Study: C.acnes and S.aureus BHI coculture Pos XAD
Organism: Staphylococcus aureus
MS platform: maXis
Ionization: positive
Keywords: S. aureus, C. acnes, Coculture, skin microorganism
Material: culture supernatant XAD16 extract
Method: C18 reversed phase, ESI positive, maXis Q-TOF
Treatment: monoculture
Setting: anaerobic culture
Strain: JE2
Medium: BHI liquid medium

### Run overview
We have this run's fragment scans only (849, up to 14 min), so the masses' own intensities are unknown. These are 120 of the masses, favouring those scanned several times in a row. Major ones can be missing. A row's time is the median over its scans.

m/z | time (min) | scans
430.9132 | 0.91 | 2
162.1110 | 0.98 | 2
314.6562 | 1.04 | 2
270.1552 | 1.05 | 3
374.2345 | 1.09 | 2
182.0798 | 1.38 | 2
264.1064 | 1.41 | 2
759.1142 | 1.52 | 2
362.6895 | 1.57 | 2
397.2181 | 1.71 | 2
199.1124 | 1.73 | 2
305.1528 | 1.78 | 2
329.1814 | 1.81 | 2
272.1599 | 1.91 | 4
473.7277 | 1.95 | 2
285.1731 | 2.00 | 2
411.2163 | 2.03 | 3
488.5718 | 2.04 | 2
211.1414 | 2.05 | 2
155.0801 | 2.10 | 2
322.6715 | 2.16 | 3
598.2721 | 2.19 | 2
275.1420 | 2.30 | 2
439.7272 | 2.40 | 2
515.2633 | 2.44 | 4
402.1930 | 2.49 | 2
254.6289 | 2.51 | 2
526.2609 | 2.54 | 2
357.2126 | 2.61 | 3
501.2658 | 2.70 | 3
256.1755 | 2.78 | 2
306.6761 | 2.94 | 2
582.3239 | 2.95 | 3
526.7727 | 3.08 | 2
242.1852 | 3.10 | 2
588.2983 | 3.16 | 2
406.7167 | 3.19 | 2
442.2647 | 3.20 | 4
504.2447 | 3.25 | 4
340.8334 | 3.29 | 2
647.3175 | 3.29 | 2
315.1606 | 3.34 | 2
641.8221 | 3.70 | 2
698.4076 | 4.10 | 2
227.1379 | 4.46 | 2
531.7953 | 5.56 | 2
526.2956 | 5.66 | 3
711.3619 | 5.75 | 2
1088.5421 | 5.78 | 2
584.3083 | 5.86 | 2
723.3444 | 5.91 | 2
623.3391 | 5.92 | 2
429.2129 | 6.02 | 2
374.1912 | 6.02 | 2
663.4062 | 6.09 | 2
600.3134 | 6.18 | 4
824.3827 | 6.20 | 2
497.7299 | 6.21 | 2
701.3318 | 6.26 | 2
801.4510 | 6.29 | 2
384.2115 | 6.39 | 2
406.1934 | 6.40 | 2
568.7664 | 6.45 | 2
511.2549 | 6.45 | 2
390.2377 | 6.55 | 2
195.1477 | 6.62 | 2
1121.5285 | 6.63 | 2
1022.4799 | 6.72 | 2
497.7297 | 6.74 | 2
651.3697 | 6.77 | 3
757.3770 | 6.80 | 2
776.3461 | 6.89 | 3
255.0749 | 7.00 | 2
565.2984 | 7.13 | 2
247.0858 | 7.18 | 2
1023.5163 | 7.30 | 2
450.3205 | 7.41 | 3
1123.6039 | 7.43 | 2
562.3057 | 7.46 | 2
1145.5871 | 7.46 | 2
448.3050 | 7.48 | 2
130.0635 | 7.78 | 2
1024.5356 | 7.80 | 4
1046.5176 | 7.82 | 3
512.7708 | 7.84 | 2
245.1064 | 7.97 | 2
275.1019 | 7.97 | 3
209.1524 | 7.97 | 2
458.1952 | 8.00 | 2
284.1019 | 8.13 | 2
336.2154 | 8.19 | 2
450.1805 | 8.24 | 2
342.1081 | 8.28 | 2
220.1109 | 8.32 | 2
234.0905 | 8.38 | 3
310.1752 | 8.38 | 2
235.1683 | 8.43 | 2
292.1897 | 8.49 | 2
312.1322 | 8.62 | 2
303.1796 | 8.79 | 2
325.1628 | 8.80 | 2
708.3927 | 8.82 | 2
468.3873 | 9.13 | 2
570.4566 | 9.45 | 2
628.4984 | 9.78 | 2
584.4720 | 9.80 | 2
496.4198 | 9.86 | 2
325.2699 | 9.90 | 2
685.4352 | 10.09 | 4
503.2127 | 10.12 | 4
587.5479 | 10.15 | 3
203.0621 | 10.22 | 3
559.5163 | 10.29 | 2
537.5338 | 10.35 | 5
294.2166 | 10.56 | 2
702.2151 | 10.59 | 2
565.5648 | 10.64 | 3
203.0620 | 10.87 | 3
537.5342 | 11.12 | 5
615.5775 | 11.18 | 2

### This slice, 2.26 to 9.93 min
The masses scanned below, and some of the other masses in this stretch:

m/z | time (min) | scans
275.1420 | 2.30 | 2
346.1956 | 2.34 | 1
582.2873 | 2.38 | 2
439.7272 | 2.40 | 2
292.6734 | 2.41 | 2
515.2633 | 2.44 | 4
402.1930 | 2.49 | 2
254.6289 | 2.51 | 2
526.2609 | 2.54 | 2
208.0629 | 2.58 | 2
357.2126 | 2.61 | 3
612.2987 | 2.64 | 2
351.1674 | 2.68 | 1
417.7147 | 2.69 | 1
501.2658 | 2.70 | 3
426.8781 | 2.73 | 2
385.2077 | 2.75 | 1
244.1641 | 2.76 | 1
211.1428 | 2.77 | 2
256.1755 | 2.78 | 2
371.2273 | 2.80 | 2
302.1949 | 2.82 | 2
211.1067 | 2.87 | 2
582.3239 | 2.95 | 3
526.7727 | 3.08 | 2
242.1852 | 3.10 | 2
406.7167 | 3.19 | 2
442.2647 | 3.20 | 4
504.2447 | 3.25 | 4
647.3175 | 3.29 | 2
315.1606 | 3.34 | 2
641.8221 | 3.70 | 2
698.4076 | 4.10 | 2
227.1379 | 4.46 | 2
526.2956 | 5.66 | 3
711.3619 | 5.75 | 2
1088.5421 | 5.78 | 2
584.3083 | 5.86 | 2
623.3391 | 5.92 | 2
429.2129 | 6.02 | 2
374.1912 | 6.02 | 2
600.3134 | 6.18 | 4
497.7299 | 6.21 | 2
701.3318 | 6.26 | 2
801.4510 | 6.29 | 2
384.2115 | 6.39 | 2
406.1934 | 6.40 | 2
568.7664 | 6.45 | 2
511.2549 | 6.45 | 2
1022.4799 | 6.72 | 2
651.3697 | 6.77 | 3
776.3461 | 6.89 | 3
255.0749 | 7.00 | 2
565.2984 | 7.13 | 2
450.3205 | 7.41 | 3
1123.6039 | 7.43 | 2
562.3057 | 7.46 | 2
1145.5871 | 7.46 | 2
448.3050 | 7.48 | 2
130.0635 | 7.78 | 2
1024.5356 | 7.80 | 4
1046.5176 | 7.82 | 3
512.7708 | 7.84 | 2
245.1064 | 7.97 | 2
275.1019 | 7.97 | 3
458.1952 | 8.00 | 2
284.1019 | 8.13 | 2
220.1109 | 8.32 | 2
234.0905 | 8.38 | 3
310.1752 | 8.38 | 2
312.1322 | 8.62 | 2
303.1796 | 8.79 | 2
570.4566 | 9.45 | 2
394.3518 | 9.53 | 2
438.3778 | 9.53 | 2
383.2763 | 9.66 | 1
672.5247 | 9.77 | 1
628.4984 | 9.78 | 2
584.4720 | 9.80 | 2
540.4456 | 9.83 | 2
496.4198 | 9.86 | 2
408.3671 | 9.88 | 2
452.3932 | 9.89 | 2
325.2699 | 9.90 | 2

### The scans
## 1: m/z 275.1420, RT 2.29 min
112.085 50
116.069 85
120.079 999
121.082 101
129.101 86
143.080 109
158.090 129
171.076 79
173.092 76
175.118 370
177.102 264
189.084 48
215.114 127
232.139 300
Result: Fragments with one fitting formula: 143.080 C6H11N2O2+, 116.069 C5H10NO2+.

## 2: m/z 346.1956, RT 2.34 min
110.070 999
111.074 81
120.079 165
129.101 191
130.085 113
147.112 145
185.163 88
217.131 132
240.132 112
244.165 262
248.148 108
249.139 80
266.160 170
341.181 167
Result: Fragments with one fitting formula: 120.079 C8H10N+. Possible markers: 120.079 (phenylalanine immonium). Formula candidates: C15H28N3O6+, score 0.13.

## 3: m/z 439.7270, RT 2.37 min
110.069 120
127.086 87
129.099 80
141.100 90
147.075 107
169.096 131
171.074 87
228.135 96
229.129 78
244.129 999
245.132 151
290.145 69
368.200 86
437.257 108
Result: Fragments with one fitting formula: 171.074 C7H11N2O3+, 147.075 C5H11N2O3+, 127.086 C6H11N2O+.

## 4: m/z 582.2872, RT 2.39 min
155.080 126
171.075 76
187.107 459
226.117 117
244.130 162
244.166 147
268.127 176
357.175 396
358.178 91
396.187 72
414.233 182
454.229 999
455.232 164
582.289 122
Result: Ion C25H40N7O9+, likely [M+H]+ of C25H39N7O9; structure open. (p = 0.76).
Fragment ions:
- 155.080 C7H11N2O2+
- 171.075 C7H11N2O3+
- 187.107 C8H15N2O3+
- 226.117 C10H16N3O3+
- 396.187 C22H26N3O4+
- 582.289 precursor
Structure candidates for C25H39N7O9 [M+H]+, most likely first:
- CC(N)C(=O)NCC(=O)N1CCCC1C(=O)N1CC(O)CC1C(=O)NCC(=O)N1CCCC1C(=O)NC(C)C(=O)O (in silico), p=0.16
- something else, p=0.84

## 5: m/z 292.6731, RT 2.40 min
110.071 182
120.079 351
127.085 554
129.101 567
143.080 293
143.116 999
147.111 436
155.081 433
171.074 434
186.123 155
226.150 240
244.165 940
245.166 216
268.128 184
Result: Not annotated.

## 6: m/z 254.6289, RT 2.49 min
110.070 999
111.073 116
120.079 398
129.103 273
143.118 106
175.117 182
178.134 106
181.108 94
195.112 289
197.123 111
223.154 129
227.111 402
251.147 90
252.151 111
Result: No confident match or formula.

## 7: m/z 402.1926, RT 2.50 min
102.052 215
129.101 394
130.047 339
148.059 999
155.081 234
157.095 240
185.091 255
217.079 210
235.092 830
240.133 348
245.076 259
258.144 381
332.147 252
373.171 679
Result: Unknown.

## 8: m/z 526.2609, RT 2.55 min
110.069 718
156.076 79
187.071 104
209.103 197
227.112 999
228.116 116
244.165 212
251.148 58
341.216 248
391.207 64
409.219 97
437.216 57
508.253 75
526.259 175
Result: [M+H]+ of C22H35N7O8; a weak lead is CC(C)CC(NC(=O)CNC(=O)C(N)CCC(=O)O)C(=O)NC(Cc1cnc[nH]1)C(=O)NC(C)C(=O)O or something close to it. (p = 0.52).
Fragment ions:
- 110.069 C5H8N3+
- 156.076 C6H10N3O2+
- 187.071 C8H7N6+
- 209.103 C11H15NO3+•
- 227.112 C9H15N4O3+
- 341.216 C16H29N4O4+
Structure candidates for C22H35N7O8 [M+H]+, most likely first:
- CC(C)CC(NC(=O)CNC(=O)C(N)CCC(=O)O)C(=O)NC(Cc1cnc[nH]1)C(=O)NC(C)C(=O)O, p=0.24
- CCC(C)C(NC(=O)CNC(=O)C(N)CCC(=O)O)C(=O)NC(Cc1cnc[nH]1)C(=O)NC(C)C(=O)O (in silico), p=0.03
- something else, p=0.73

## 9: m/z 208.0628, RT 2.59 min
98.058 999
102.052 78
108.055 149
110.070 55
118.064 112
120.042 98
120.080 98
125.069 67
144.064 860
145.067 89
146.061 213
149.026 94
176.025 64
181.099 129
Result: Ion C7H14NO4S+, likely [M+H]+ of C7H13NO4S; structure open.

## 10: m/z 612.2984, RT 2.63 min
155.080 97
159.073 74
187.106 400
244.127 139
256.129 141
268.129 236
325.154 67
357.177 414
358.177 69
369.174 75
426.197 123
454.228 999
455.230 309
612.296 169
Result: Tentative composition C26H42N7O10+. (p = 0.68).
Fragment ions:
- 155.080 C7H11N2O2+
- 187.106 C8H15N2O3+
- 256.129 C12H14N7+
- 357.177 C20H25N2O4+
- 612.296 precursor

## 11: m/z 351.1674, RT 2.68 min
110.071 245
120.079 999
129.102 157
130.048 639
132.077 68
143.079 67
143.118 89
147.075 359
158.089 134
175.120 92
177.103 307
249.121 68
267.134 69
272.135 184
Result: [M+H]+ of C16H22N4O5; a weak lead is Gly-Phe-Gln, NCC(=O)NC(Cc1ccccc1)C(=O)NC(CCC(N)=O)C(=O)O or something close to it. (p = 0.65).
Fragment ions:
- 110.071 C5H8N3+
- 120.079 C8H10N+
- 129.102 C6H13N2O+
- 130.048 C5H8NO3+
- 143.079 C6H11N2O2+
- 147.075 C5H11N2O3+
- 175.120 C11H15N2+
- 249.121 C13H17N2O3+
- 272.135 C12H20N2O5+•

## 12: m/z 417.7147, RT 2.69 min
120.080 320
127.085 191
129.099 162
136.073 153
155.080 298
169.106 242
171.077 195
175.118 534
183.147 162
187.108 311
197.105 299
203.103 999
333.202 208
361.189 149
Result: Fragments with one fitting formula: 169.106 C7H13N4O+, 120.080 C8H10N+. Possible markers: 120.080 (phenylalanine immonium).

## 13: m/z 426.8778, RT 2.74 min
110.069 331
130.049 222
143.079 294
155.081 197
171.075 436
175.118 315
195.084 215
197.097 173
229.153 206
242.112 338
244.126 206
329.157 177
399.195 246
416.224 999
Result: Fragments with one fitting formula: 143.079 C6H11N2O2+, 130.049 C5H8NO3+, 110.069 C5H8N3+. Possible markers: 110.069 (histidine immonium).

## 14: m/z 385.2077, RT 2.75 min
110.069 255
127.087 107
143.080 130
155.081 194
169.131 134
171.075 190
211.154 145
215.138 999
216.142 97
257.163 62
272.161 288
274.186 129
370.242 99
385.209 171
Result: Tentative composition C17H29N4O6+. (p = 0.56).
Fragment ions:
- 110.069 C5H8N3+
- 143.080 C6H11N2O2+
- 169.131 C9H17N2O+
- 171.075 C7H11N2O3+
- 211.154 C10H19N4O+
- 215.138 C13H17N3+•
- 257.163 C16H21N2O+
- 272.161 C15H20N4O+•

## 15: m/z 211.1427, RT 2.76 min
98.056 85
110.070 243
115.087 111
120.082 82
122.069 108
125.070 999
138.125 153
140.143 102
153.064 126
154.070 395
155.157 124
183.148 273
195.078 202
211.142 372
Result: [M+H]+ of C11H18N2O2; a weak lead is Cyclo(proline-leucine), CC(C)CC1NC(=O)C2CCCN2C1=O or something close to it. (p = 0.67). Class: Carboxylic acids and derivatives. This scan alone may not settle the call.
Fragment ions:
- 125.070 C6H9N2O+ loss of C5H10O
- 140.143 C9H18N+ loss of C2HNO2
- 153.064 C7H9N2O2+ loss of C4H10
- 183.148 C10H19N2O+ loss of CO
- 211.142 precursor

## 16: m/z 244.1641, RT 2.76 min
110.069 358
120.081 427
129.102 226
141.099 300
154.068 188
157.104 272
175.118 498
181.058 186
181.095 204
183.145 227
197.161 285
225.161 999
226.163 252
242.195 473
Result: Fragments with one fitting formula: 129.102 C6H13N2O+.

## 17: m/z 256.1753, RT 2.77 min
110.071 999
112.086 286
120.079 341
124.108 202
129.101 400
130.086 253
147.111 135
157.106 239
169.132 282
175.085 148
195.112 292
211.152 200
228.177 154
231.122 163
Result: Precursor loses CH3NO to 211.152. Fragments with one fitting formula: 157.106 C6H13N4O+, 147.111 C6H15N2O2+, 120.079 C8H10N+. Possible markers: 120.079 (phenylalanine immonium). Formula candidates: C11H22N5O2+, score 0.10.

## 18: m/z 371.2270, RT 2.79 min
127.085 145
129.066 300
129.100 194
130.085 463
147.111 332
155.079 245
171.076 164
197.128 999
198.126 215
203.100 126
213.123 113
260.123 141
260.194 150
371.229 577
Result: Fragments with one fitting formula: 147.111 C6H15N2O2+, 130.085 C6H12NO2+.

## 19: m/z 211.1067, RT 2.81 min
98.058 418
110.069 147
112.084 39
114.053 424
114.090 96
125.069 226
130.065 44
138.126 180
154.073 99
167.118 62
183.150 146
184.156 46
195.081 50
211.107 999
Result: Ion C10H15N2O3+, likely [M+H]+ of C10H14N2O3; structure open. This scan alone may not settle the call. (p = 0.78).
Fragment ions:
- 98.058 C5H8NO+
- 114.053 C5H8NO2+ loss of C5H7NO
- 114.090 C6H12NO+ loss of C4H3NO2
- 125.069 C6H9N2O+ loss of C4H6O2
- 130.065 C9H8N+
- 154.073 C7H10N2O2+•
- 211.107 precursor

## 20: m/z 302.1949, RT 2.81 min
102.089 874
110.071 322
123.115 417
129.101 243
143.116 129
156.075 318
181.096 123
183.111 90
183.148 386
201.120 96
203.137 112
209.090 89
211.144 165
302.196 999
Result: Fragments with one fitting formula: 129.101 C6H13N2O+, 123.115 C9H15+.

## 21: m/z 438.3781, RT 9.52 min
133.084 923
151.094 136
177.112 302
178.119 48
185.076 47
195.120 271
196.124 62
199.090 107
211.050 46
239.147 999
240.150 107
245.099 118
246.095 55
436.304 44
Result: Ion C23H52NO6+, likely [M+NH4]+ of C23H48O6; structure open. (p = 0.87). Class: Organooxygen compounds.
Fragment ions:
- 151.094 C6H15O4+
- 195.120 C8H19O5+
- 239.147 C10H23O6+
Structure candidates for C23H48O6 [M+NH4]+, most likely first:
- 2-[2-[2-[2-(2-tridecoxyethoxy)ethoxy]ethoxy]ethoxy]ethanol, CCCCCCCCCCCCCOCCOCCOCCOCCOCCO, p=0.13
- CCCCCCCCCCCC(C)OCCOCCOCCOCCOCCO (in silico), p=0.12
- something else, p=0.75

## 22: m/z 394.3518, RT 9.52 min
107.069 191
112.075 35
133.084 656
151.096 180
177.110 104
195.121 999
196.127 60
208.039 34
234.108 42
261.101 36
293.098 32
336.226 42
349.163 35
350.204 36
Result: [M+NH4]+ of C21H44O5; a weak lead is 2-[2-[2-(2-tridecan-7-yloxyethoxy)ethoxy]ethoxy]ethanol, CCCCCCC(CCCCCC)OCCOCCOCCOCCO or something close to it. (p = 0.52). Class: Organooxygen compounds.
Fragment ions:
- 107.069 C4H11O3+
- 195.121 C8H19O5+

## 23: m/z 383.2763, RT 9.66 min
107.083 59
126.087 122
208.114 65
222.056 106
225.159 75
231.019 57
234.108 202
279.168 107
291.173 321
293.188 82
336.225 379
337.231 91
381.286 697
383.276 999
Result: Not annotated.

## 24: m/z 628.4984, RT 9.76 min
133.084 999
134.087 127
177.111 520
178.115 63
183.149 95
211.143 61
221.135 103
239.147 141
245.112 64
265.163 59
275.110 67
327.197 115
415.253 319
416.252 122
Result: Ion C32H70NO10+, likely [M+NH4]+ of C32H66O10; structure open. (p = 0.73). Class: Organooxygen compounds.
Fragment ions:
- 133.084 C6H13O3+
- 177.111 C8H17O4+
- 221.135 C10H21O5+
- 239.147 C10H23O6+
- 265.163 C12H25O6+
- 275.110 C12H19O7+
- 327.197 C14H31O8+
Structure candidates for C32H66O10 [M+NH4]+, most likely first:
- CCCCCCCCCCCCCCOCCOCCOCCOCCOCCOCCOCCOCCOCCO, p=0.51
- something else, p=0.49

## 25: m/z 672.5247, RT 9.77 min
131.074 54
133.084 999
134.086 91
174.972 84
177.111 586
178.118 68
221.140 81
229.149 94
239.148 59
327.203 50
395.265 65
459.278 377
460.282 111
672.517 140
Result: Tentative composition C34H74NO11+. This scan alone may not settle the call. (p = 0.73).
Fragment ions:
- 133.084 C6H13O3+
- 177.111 C8H17O4+
- 239.148 C10H23O6+
- 459.278 C20H43O11+
- 672.517 precursor
Structure candidates for C34H70O11 [M+NH4]+, most likely first:
- CCCCCCCCCCCCCCOCCOCCOCCOCCOCCOCCOCCOCCOCCOCCO, p=0.13
- something else, p=0.87

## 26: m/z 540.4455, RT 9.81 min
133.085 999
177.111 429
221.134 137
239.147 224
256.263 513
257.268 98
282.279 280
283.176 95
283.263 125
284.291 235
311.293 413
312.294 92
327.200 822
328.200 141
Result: Tentative composition C28H62NO8+. This scan alone may not settle the call. (p = 0.73).
Fragment ions:
- 239.147 C10H23O6+
- 284.291 C18H38NO+
- 327.200 C14H31O8+

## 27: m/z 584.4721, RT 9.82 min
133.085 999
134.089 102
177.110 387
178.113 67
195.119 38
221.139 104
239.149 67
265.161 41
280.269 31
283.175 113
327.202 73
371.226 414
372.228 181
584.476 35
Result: Tentative composition C30H66NO9+. (p = 0.66). Class: Organooxygen compounds.
Fragment ions:
- 133.085 C6H13O3+
- 177.110 C8H17O4+
- 221.139 C13H19NO2+•
- 265.161 C12H25O6+
- 283.175 C15H25NO4+•
- 371.226 C16H35O9+
Structure candidates for C30H62O9 [M+NH4]+, most likely first:
- CCCCCCCCCCCCCCOCCOCCOCCOCCOCCOCCOCCOCCO, p=0.47
- something else, p=0.53

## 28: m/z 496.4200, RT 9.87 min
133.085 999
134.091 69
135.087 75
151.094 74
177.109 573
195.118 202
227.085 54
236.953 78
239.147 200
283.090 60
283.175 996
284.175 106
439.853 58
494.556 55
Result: Tentative composition C26H58NO7+. This scan alone may not settle the call.

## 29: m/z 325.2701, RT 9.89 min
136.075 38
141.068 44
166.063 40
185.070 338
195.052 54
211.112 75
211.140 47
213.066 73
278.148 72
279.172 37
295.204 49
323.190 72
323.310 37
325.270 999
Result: Unknown.

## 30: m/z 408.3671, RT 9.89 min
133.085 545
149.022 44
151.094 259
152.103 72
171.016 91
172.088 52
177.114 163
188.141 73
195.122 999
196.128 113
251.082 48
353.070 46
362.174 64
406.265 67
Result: Ion C22H50NO5+, likely [M+NH4]+ of C22H46O5; structure open. (p = 0.77). Class: Organooxygen compounds. This scan alone may not settle the call.
Fragment ions:
- 195.122 C8H19O5+
Structure candidates for C22H46O5 [M+NH4]+, most likely first:
- 2-[2-[2-(2-tetradecoxyethoxy)ethoxy]ethoxy]ethanol, CCCCCCCCCCCCCCOCCOCCOCCOCCO, p=0.31
- CCCCCCCCCCCCC(C)OCCOCCOCCOCCO (in silico), p=0.03
- something else, p=0.66

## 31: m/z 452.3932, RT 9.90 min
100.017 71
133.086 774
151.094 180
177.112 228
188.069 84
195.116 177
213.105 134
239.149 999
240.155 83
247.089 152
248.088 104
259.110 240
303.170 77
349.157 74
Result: Ion C24H54NO6+, likely [M+NH4]+ of C24H50O6; structure open.

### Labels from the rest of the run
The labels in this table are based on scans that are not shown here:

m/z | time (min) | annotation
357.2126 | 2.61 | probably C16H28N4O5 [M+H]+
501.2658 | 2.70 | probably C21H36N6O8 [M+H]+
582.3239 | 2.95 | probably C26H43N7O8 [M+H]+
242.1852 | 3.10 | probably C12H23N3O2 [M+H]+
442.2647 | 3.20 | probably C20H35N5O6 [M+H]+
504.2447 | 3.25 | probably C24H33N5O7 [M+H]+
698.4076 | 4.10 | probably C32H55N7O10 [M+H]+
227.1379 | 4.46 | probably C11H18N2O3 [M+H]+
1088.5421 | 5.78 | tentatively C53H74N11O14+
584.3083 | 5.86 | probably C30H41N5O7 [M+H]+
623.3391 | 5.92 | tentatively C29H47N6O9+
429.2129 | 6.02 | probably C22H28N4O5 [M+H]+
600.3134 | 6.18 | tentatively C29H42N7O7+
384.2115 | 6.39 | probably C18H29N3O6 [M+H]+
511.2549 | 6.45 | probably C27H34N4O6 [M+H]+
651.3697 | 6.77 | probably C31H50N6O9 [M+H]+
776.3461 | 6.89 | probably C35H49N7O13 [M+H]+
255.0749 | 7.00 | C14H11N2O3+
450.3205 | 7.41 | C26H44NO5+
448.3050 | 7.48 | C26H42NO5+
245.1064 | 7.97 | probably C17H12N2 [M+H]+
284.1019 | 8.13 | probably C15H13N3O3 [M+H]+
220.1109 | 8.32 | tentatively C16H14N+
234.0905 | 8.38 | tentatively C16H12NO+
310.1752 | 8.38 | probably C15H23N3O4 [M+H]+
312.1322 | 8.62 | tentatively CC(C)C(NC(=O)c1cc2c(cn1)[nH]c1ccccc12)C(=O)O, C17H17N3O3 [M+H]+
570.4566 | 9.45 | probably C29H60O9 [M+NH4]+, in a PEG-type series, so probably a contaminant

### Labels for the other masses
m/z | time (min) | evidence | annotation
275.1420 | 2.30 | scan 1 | unknown
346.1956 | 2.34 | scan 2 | unknown
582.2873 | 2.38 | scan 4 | probably C25H39N7O9 [M+H]+
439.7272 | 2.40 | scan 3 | unknown
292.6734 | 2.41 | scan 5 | unknown
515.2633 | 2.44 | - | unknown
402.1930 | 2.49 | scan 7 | unknown
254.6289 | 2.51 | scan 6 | unknown
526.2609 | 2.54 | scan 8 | tentatively CC(C)CC(NC(=O)CNC(=O)C(N)CCC(=O)O)C(=O)NC(Cc1cnc[nH]1)C(=O)NC(C)C(=O)O or an isomer, C22H35N7O8 [M+H]+
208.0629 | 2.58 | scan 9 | probably C7H13NO4S [M+H]+
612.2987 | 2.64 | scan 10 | tentatively C26H42N7O10+
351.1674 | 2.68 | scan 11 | tentatively Gly-Phe-Gln or an isomer, C16H22N4O5 [M+H]+
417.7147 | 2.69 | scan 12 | unknown
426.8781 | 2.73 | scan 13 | unknown
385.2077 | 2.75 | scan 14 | tentatively C17H29N4O6+
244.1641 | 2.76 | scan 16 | unknown
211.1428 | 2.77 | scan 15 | tentatively Cyclo(proline-leucine) or an isomer, C11H18N2O2 [M+H]+
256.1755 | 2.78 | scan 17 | unknown
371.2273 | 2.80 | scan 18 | unknown
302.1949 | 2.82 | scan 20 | unknown
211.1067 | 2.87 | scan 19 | probably C10H14N2O3 [M+H]+
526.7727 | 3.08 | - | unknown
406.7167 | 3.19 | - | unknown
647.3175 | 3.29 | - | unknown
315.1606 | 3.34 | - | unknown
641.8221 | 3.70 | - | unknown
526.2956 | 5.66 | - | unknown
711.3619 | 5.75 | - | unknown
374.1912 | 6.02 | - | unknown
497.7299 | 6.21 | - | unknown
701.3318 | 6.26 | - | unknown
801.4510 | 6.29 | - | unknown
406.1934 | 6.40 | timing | probably [M+Na]+ of the molecule that gives 384.2115 (C18H29N3O6)
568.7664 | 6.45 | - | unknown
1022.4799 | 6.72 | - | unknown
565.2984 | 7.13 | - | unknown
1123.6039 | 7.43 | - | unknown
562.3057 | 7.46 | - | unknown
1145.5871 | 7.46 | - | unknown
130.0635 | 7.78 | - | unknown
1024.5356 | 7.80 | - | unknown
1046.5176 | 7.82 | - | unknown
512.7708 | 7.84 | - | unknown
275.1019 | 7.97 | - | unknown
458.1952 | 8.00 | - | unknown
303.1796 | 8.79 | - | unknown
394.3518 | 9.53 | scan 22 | tentatively 2-[2-[2-(2-tridecan-7-yloxyethoxy)ethoxy]ethoxy]ethanol or an isomer, C21H44O5 [M+NH4]+, usually a lab contaminant
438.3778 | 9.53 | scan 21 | probably C23H48O6 [M+NH4]+, in a PEG-type series, so probably a contaminant
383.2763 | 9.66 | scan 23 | unknown
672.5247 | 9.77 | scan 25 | tentatively C34H74NO11+, in a PEG-type series, so probably a contaminant
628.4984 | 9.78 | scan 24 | probably C32H66O10 [M+NH4]+, in a PEG-type series, so probably a contaminant
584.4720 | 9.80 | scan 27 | tentatively C30H66NO9+, in a PEG-type series, so probably a contaminant
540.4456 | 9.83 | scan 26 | tentatively C28H62NO8+, in a PEG-type series, so probably a contaminant
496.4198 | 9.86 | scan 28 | tentatively C26H58NO7+, in a PEG-type series, so probably a contaminant
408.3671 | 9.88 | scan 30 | probably C22H46O5 [M+NH4]+, in a PEG-type series, so probably a contaminant
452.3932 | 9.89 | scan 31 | probably C24H50O6 [M+NH4]+, in a PEG-type series, so probably a contaminant
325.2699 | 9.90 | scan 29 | unknown

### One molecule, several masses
- At 6.39 min, 2 masses probably come from one molecule, C18H29N3O6: 384.2115 [M+H]+ and 406.1934 [M+Na]+.